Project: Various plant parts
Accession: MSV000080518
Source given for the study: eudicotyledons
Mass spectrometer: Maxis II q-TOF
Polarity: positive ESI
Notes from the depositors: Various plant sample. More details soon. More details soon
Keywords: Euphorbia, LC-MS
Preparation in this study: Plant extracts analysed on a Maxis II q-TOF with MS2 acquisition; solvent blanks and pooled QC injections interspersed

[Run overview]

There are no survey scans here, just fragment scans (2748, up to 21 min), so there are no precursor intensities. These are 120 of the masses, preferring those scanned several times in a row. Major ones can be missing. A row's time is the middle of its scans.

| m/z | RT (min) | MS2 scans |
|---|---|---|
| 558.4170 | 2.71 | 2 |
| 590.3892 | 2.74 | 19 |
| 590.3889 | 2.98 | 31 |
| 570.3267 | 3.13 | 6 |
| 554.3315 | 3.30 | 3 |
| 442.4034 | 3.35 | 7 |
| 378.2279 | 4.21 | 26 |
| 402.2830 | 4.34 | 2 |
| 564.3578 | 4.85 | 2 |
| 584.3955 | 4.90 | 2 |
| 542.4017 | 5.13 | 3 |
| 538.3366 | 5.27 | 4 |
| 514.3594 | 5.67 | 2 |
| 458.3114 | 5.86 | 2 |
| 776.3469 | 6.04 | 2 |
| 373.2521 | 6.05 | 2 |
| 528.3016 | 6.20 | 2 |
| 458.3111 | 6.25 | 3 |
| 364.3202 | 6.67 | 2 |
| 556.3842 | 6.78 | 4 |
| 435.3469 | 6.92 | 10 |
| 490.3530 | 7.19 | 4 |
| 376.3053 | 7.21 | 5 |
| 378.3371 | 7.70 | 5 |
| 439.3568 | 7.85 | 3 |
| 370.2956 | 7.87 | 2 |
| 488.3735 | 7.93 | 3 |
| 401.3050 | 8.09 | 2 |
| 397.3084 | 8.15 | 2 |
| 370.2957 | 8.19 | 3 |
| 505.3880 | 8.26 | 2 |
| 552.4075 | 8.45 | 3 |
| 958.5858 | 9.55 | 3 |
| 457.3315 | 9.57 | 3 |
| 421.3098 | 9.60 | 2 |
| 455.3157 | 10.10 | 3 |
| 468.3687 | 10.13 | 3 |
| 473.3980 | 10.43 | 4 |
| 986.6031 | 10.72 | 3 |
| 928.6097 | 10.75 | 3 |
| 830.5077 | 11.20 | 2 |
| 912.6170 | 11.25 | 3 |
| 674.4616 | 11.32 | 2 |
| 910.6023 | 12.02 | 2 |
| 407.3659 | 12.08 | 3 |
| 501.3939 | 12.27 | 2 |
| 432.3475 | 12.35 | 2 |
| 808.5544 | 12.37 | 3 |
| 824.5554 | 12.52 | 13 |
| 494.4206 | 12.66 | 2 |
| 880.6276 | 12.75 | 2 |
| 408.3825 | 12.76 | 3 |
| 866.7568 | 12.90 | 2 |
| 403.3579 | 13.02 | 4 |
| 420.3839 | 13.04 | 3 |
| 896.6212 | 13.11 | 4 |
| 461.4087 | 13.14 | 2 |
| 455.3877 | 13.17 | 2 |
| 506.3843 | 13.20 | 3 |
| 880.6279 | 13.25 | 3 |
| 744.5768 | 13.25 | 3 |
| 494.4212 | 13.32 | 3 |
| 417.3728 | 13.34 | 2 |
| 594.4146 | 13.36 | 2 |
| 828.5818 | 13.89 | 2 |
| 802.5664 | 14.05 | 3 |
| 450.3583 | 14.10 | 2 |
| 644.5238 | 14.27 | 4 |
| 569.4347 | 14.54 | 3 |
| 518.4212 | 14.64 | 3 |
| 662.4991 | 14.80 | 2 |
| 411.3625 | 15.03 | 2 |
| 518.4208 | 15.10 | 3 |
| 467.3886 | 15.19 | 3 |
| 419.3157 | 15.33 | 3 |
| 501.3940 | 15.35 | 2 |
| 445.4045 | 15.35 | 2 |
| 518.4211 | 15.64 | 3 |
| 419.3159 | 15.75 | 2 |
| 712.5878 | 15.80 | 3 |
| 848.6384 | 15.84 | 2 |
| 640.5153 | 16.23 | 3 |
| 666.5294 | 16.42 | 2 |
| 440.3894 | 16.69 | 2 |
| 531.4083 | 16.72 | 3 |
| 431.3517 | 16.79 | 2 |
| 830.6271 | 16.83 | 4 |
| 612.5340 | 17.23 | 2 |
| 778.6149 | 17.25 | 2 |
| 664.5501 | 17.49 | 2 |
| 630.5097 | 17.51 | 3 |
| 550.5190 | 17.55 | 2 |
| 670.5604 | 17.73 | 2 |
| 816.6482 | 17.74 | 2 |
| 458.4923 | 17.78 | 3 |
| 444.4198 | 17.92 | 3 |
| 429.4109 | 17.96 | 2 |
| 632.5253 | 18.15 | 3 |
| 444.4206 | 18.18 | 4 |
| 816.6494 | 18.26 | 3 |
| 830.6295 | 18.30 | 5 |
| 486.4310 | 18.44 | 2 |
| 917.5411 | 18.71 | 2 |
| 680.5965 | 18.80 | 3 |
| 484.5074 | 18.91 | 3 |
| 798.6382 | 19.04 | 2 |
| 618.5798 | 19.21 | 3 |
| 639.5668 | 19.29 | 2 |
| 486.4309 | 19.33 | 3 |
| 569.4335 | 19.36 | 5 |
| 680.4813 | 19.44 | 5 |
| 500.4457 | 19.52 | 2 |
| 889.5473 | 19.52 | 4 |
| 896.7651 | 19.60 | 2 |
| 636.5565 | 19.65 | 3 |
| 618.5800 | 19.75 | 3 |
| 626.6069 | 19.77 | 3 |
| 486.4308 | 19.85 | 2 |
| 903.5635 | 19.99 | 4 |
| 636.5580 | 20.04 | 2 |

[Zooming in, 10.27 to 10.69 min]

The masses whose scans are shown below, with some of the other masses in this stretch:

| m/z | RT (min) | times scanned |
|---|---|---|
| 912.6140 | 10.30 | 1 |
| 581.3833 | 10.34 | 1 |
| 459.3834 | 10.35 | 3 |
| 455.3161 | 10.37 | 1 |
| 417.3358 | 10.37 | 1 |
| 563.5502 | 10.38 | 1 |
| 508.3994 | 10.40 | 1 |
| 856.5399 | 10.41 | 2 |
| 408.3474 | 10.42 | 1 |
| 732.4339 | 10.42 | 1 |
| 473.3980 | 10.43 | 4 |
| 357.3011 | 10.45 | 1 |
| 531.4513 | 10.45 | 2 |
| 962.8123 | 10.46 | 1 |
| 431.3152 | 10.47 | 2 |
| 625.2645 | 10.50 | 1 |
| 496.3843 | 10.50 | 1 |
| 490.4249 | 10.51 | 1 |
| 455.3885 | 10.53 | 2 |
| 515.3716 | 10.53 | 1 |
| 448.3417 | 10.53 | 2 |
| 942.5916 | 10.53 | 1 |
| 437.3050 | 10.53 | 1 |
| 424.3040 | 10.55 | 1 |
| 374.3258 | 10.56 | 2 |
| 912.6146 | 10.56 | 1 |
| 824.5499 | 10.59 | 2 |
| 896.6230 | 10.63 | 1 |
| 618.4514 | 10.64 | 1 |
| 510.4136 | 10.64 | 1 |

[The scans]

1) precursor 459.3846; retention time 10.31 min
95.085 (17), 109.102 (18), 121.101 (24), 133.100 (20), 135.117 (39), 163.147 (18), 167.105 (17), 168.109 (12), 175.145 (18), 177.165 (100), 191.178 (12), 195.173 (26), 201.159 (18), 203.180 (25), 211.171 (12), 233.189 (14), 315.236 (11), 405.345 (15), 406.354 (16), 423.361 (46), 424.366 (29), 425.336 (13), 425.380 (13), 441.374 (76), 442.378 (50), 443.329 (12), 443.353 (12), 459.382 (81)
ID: C30H51O3+; most likely C30H50O3 as [M+H]+. No structure assigned.

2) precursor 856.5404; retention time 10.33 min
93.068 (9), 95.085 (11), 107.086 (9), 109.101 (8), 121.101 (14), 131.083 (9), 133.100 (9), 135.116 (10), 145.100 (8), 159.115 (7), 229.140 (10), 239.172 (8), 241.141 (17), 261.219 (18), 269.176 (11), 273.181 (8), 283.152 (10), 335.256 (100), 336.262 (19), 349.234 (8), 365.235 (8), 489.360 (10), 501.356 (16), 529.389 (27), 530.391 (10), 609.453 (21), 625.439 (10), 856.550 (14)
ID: Low-mass fragments fit 109.101 C8H13+, 95.085 C7H11+. No confident formula. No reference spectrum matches.

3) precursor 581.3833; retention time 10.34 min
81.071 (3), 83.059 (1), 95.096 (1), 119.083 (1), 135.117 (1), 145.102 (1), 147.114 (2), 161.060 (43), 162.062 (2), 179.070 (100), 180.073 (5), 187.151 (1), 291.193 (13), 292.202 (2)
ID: The ion is C36H53O6+. Confidence 1.00. Class: Cinnamic acids and derivatives.
Peak formulas, by exact mass:
m/z 161.060 C10H9O2+
m/z 179.070 C10H11O3+

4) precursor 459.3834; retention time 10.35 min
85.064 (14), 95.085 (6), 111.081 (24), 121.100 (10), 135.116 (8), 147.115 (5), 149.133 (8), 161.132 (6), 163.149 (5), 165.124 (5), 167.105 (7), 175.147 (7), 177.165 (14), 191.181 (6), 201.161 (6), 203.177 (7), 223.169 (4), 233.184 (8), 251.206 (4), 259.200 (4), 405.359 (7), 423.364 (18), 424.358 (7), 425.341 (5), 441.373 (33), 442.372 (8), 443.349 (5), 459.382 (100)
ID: The ion is C30H51O3+.

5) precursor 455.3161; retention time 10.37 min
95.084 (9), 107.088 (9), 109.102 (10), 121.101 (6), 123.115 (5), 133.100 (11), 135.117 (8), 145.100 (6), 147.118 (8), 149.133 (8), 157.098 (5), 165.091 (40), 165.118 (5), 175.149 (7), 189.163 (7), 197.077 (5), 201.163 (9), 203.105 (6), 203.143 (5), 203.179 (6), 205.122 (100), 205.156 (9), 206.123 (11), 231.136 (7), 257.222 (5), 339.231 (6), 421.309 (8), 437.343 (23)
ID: Best ion formula, uncertain: C29H43O4+. Confidence 0.84.
Peak formulas, by exact mass:
m/z 145.100 C11H13+
m/z 165.091 C10H13O2+
m/z 201.163 C15H21+
m/z 203.143 C14H19O+
m/z 205.122 C13H17O2+
m/z 339.231 C23H31O2+
Candidates for C29H42O4 [M+H]+, with the chance of each:
0.37 13'-carboxy-alpha-tocotrienol, CC(=CCCC(C)=CCCC1(C)CCc2c(C)c(O)c(C)c(C)c2O1)CCC=C(C)C(=O)O
0.20 Antcin A, C=C(CCC(C)C1CCC2C3=C(C(=O)CC21C)C1(C)CCC(=O)C(C)C1CC3)C(C)C(=O)O
0.43 something else

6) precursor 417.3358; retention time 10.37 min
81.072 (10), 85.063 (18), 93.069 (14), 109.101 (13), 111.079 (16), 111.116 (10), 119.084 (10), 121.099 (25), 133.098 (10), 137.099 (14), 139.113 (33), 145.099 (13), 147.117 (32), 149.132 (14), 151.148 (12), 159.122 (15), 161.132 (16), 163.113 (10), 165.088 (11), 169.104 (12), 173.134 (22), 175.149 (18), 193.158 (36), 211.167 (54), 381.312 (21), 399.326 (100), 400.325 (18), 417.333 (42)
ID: The ion is C27H45O3+.

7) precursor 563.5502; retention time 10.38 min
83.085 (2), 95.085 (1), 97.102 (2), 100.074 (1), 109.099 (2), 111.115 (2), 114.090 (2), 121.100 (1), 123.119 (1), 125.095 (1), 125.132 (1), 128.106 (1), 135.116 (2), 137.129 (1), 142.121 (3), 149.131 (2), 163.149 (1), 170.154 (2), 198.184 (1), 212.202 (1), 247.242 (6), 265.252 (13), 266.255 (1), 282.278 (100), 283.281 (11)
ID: The ion is C36H71N2O2+. Confidence 1.00. Class: Fatty Acyls.
Peak formulas, by exact mass:
m/z 247.242 C18H31+
m/z 265.252 C18H33O+
m/z 282.278 C18H36NO+

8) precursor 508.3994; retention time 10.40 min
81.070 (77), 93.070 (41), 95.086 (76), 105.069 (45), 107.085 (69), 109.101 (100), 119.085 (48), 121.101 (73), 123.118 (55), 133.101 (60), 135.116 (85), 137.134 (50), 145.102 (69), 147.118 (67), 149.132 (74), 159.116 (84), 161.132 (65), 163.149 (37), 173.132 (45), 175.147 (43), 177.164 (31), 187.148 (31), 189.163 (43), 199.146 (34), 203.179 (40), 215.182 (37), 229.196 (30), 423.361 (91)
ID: C30H54NO5+; most likely C30H50O5 as [M+NH4]+. No structure assigned. Confidence 0.96.
Peak formulas, by exact mass:
m/z 81.070 C6H9+
m/z 93.070 C7H9+
m/z 95.086 C7H11+
m/z 105.069 C8H9+
m/z 107.085 C8H11+
m/z 109.101 C8H13+
m/z 119.085 C9H11+
m/z 173.132 C13H17+
m/z 177.164 C13H21+
m/z 187.148 C14H19+
m/z 189.163 C14H21+
m/z 229.196 C17H25+

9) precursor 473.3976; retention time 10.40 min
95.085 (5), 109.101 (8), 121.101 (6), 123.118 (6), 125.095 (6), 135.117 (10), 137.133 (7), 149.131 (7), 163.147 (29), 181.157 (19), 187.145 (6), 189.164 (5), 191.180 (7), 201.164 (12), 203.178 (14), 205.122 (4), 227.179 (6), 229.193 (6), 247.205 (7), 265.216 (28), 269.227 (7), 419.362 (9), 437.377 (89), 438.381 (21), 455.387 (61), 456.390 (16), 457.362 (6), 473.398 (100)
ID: The ion is C31H53O3+. Confidence 1.00.
Peak formulas, by exact mass:
m/z 95.085 C7H11+
m/z 109.101 C8H13+
m/z 125.095 C8H13O+
m/z 137.133 C10H17+
m/z 189.164 C14H21+
m/z 191.180 C14H23+
m/z 201.164 C15H21+
m/z 205.122 C13H17O2+
m/z 227.179 C17H23+
m/z 247.205 C17H27O+
m/z 265.216 C17H29O2+
m/z 269.227 C20H29+
m/z 437.377 C31H49O+ (loss of 2 H2O)
m/z 455.387 C31H51O2+ (loss of H2O)
m/z 473.398 C31H53O3+ (precursor)

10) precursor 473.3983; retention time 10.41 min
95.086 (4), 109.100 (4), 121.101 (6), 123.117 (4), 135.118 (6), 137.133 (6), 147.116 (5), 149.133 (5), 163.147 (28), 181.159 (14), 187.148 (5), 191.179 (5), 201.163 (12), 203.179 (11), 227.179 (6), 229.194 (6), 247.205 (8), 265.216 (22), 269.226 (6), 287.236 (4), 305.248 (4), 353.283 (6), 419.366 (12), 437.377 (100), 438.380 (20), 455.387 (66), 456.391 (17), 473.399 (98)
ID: The ion is C31H53O3+. Confidence 1.00.
Peak formulas, by exact mass:
m/z 109.100 C8H13+
m/z 137.133 C10H17+
m/z 181.159 C12H21O+
m/z 187.148 C14H19+
m/z 191.179 C14H23+
m/z 201.163 C15H21+
m/z 227.179 C17H23+
m/z 229.194 C17H25+
m/z 247.205 C17H27O+
m/z 265.216 C17H29O2+
m/z 269.226 C20H29+
m/z 287.236 C20H31O+
m/z 419.366 C31H47+ (loss of 3 H2O)
m/z 437.377 C31H49O+ (loss of 2 H2O)
m/z 455.387 C31H51O2+ (loss of H2O)
m/z 473.399 C31H53O3+ (precursor)

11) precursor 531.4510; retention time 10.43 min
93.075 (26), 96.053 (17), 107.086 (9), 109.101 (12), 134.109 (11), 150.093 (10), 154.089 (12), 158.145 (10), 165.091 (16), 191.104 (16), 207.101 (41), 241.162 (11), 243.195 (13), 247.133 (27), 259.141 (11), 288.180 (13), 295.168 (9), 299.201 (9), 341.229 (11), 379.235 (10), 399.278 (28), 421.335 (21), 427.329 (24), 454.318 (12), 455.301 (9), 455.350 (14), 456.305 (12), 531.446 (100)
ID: Low-mass fragments fit 109.101 C8H13+, 107.086 C8H11+. No confident formula. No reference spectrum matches.

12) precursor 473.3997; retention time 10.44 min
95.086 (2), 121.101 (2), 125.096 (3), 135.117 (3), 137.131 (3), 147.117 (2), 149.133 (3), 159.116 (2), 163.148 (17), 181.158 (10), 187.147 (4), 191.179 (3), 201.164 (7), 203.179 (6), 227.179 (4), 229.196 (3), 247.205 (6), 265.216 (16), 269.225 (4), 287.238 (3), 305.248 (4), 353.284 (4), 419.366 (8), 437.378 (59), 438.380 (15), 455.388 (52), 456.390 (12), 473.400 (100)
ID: The ion is C31H53O3+. Confidence 1.00.
Peak formulas, by exact mass:
m/z 125.096 C8H13O+
m/z 181.158 C12H21O+
m/z 187.147 C14H19+
m/z 191.179 C14H23+
m/z 201.164 C15H21+
m/z 227.179 C17H23+
m/z 229.196 C17H25+
m/z 247.205 C17H27O+
m/z 265.216 C17H29O2+
m/z 269.225 C20H29+
m/z 305.248 C20H33O2+
m/z 419.366 C31H47+ (loss of 3 H2O)
m/z 437.378 C31H49O+ (loss of 2 H2O)
m/z 455.388 C31H51O2+ (loss of H2O)
m/z 473.400 C31H53O3+ (precursor)

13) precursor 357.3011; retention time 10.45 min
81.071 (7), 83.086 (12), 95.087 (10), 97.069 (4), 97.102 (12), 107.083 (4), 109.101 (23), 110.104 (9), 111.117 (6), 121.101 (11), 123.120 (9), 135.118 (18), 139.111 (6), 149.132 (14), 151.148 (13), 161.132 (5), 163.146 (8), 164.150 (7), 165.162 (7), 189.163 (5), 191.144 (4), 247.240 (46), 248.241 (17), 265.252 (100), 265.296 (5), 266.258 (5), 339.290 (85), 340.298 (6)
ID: Lipid MG 18:1 (C21H40O4, [M+H]+), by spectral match. Class: monoacylglycerol.
Peak formulas, by exact mass:
m/z 83.086 C6H11+
m/z 97.102 C7H13+
m/z 109.101 C8H13+
m/z 111.117 C8H15+
m/z 139.111 C9H15O+
m/z 151.148 C11H19+
m/z 265.252 C18H33O+ (loss of C3H8O3)
m/z 339.290 C21H39O3+ (loss of H2O)

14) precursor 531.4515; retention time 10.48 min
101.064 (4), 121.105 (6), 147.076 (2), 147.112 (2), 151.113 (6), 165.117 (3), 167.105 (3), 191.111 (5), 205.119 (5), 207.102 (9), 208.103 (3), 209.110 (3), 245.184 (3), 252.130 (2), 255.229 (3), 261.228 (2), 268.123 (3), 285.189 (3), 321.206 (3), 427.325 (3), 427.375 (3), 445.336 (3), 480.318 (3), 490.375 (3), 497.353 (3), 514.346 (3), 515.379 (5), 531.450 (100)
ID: The ion is C33H59N2O3+. This ion alone may not settle the call.

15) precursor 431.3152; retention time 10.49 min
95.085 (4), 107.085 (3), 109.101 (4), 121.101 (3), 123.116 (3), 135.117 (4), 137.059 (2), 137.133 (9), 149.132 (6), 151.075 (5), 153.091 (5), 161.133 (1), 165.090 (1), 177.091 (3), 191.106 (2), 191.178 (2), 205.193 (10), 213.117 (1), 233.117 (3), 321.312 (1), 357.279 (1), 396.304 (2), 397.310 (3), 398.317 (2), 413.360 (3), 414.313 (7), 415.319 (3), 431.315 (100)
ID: C27H43O4+; most likely C27H42O4 as [M+H]+. No structure assigned. Confidence 0.72.
Peak formulas, by exact mass:
m/z 95.085 C7H11+
m/z 107.085 C8H11+
m/z 109.101 C8H13+
m/z 137.059 C8H9O2+
m/z 137.133 C10H17+
m/z 151.075 C9H11O2+
m/z 153.091 C9H13O2+
m/z 177.091 C11H13O2+
m/z 233.117 C14H17O3+
m/z 357.279 C24H37O2+ (loss of C3H6O2)
m/z 396.304 C27H40O2+•
m/z 414.313 C27H42O3+•
m/z 431.315 C27H43O4+ (precursor)

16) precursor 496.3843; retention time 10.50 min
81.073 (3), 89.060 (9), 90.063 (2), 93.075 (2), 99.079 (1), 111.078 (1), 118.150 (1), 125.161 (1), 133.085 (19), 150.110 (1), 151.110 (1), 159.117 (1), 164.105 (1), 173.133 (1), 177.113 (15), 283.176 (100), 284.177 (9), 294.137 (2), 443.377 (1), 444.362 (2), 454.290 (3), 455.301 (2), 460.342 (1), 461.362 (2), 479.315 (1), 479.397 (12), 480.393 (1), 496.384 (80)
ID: Candidate ion formulas, none certain: C25H54NO8+, score 0.64. If C25H54NO8+: fragments: 283.176 C12H27O7+, 177.113 C8H17O4+, 89.060 C4H9O2+. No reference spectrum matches.

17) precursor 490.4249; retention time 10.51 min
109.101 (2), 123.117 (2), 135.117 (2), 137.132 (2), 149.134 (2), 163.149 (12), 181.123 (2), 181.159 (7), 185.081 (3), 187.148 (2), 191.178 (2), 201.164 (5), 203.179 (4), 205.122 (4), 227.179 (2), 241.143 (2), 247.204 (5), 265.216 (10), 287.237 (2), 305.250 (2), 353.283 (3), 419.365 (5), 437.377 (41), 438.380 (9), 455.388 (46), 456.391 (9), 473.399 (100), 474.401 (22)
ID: C31H56NO3+; most likely C31H52O3 as [M+NH4]+. No structure assigned. Confidence 0.95.
Peak formulas, by exact mass:
m/z 181.159 C12H21O+
m/z 201.164 C15H21+
m/z 265.216 C17H29O2+
m/z 419.365 C31H47+
m/z 437.377 C31H49O+ (loss of 2 H2O + NH3)
m/z 455.388 C31H51O2+ (loss of H2O + NH3)
m/z 473.399 C31H53O3+ (loss of NH3)

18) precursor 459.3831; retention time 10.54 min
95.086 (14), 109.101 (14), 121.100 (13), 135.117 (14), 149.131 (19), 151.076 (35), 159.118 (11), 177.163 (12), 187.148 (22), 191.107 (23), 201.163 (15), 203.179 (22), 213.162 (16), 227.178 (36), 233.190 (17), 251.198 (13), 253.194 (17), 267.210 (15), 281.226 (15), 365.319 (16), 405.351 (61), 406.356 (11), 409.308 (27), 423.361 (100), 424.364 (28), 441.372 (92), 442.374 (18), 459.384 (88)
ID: The ion is C30H51O3+. Confidence 1.00.
Peak formulas, by exact mass:
m/z 95.086 C7H11+
m/z 109.101 C8H13+
m/z 151.076 C9H11O2+
m/z 177.163 C13H21+
m/z 187.148 C14H19+
m/z 191.107 C12H15O2+
m/z 227.178 C17H23+
m/z 233.190 C16H25O+
m/z 365.319 C27H41+
m/z 405.351 C30H45+ (loss of 3 H2O)
m/z 423.361 C30H47O+ (loss of 2 H2O)
m/z 441.372 C30H49O2+ (loss of H2O)
m/z 459.384 C30H51O3+ (precursor)

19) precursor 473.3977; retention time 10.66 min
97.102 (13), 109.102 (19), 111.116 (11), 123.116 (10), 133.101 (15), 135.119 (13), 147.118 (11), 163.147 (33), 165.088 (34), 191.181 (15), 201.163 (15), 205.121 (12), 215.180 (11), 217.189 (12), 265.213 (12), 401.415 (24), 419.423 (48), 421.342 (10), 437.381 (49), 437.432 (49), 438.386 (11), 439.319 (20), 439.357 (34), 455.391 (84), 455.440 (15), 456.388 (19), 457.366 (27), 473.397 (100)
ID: Comes out with scan 17, and together they fit one molecule, C31H52O3, as [M+NH4]+ there and [M+H]+ here. So this ion is probably C31H53O3+.

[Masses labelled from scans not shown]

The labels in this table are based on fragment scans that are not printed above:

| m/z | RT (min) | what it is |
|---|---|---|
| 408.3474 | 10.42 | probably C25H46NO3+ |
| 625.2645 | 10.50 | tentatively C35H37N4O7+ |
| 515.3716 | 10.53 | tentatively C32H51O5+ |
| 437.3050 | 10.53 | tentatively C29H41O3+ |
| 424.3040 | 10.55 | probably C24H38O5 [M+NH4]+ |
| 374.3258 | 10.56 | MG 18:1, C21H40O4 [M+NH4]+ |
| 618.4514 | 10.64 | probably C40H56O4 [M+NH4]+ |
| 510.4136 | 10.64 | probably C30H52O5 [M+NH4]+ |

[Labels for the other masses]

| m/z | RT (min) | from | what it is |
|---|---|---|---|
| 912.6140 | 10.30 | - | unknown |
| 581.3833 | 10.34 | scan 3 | C36H53O6+ |
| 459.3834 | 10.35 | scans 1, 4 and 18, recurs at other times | probably C30H50O3 [M+H]+ (perhaps background, or a peak's tail) |
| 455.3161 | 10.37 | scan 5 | tentatively C29H43O4+ |
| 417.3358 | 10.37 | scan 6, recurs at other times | probably C27H45O3+ (perhaps background, or a peak's tail) |
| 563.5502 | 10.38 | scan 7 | C36H71N2O2+ |
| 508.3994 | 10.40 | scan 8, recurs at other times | probably C30H50O5 [M+NH4]+ (perhaps background, or a peak's tail) |
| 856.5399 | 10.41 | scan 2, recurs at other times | unknown (perhaps background, or a peak's tail) |
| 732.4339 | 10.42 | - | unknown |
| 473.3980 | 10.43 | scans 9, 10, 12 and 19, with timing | probably [M+H]+ of the molecule that gives 490.4249 (C31H52O3) |
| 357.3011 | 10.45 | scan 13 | putatively MG 18:1, C21H40O4 [M+H]+ |
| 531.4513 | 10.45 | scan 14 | probably C33H59N2O3+ |
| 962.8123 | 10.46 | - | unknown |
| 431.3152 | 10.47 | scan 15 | probably C27H42O4 [M+H]+ |
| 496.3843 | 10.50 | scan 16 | unknown |
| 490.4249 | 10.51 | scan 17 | probably C31H52O3 [M+NH4]+ |
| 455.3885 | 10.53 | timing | probably [M+H-H2O]+ of the molecule that gives 490.4249 (C31H52O3) |
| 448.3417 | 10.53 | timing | probably [M+NH4]+ of the molecule that gives 431.3152 (C27H42O4) |
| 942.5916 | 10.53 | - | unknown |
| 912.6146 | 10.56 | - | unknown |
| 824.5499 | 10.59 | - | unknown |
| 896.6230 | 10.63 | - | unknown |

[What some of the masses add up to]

- At 10.47 min, 2 masses probably come from one molecule, C27H42O4: 431.3152 [M+H]+ and 448.3417 [M+NH4]+.
- At 10.51 min, 3 masses probably come from one molecule, C31H52O3: 490.4249 [M+NH4]+, 473.3980 [M+H]+ and 455.3885 [M+H-H2O]+.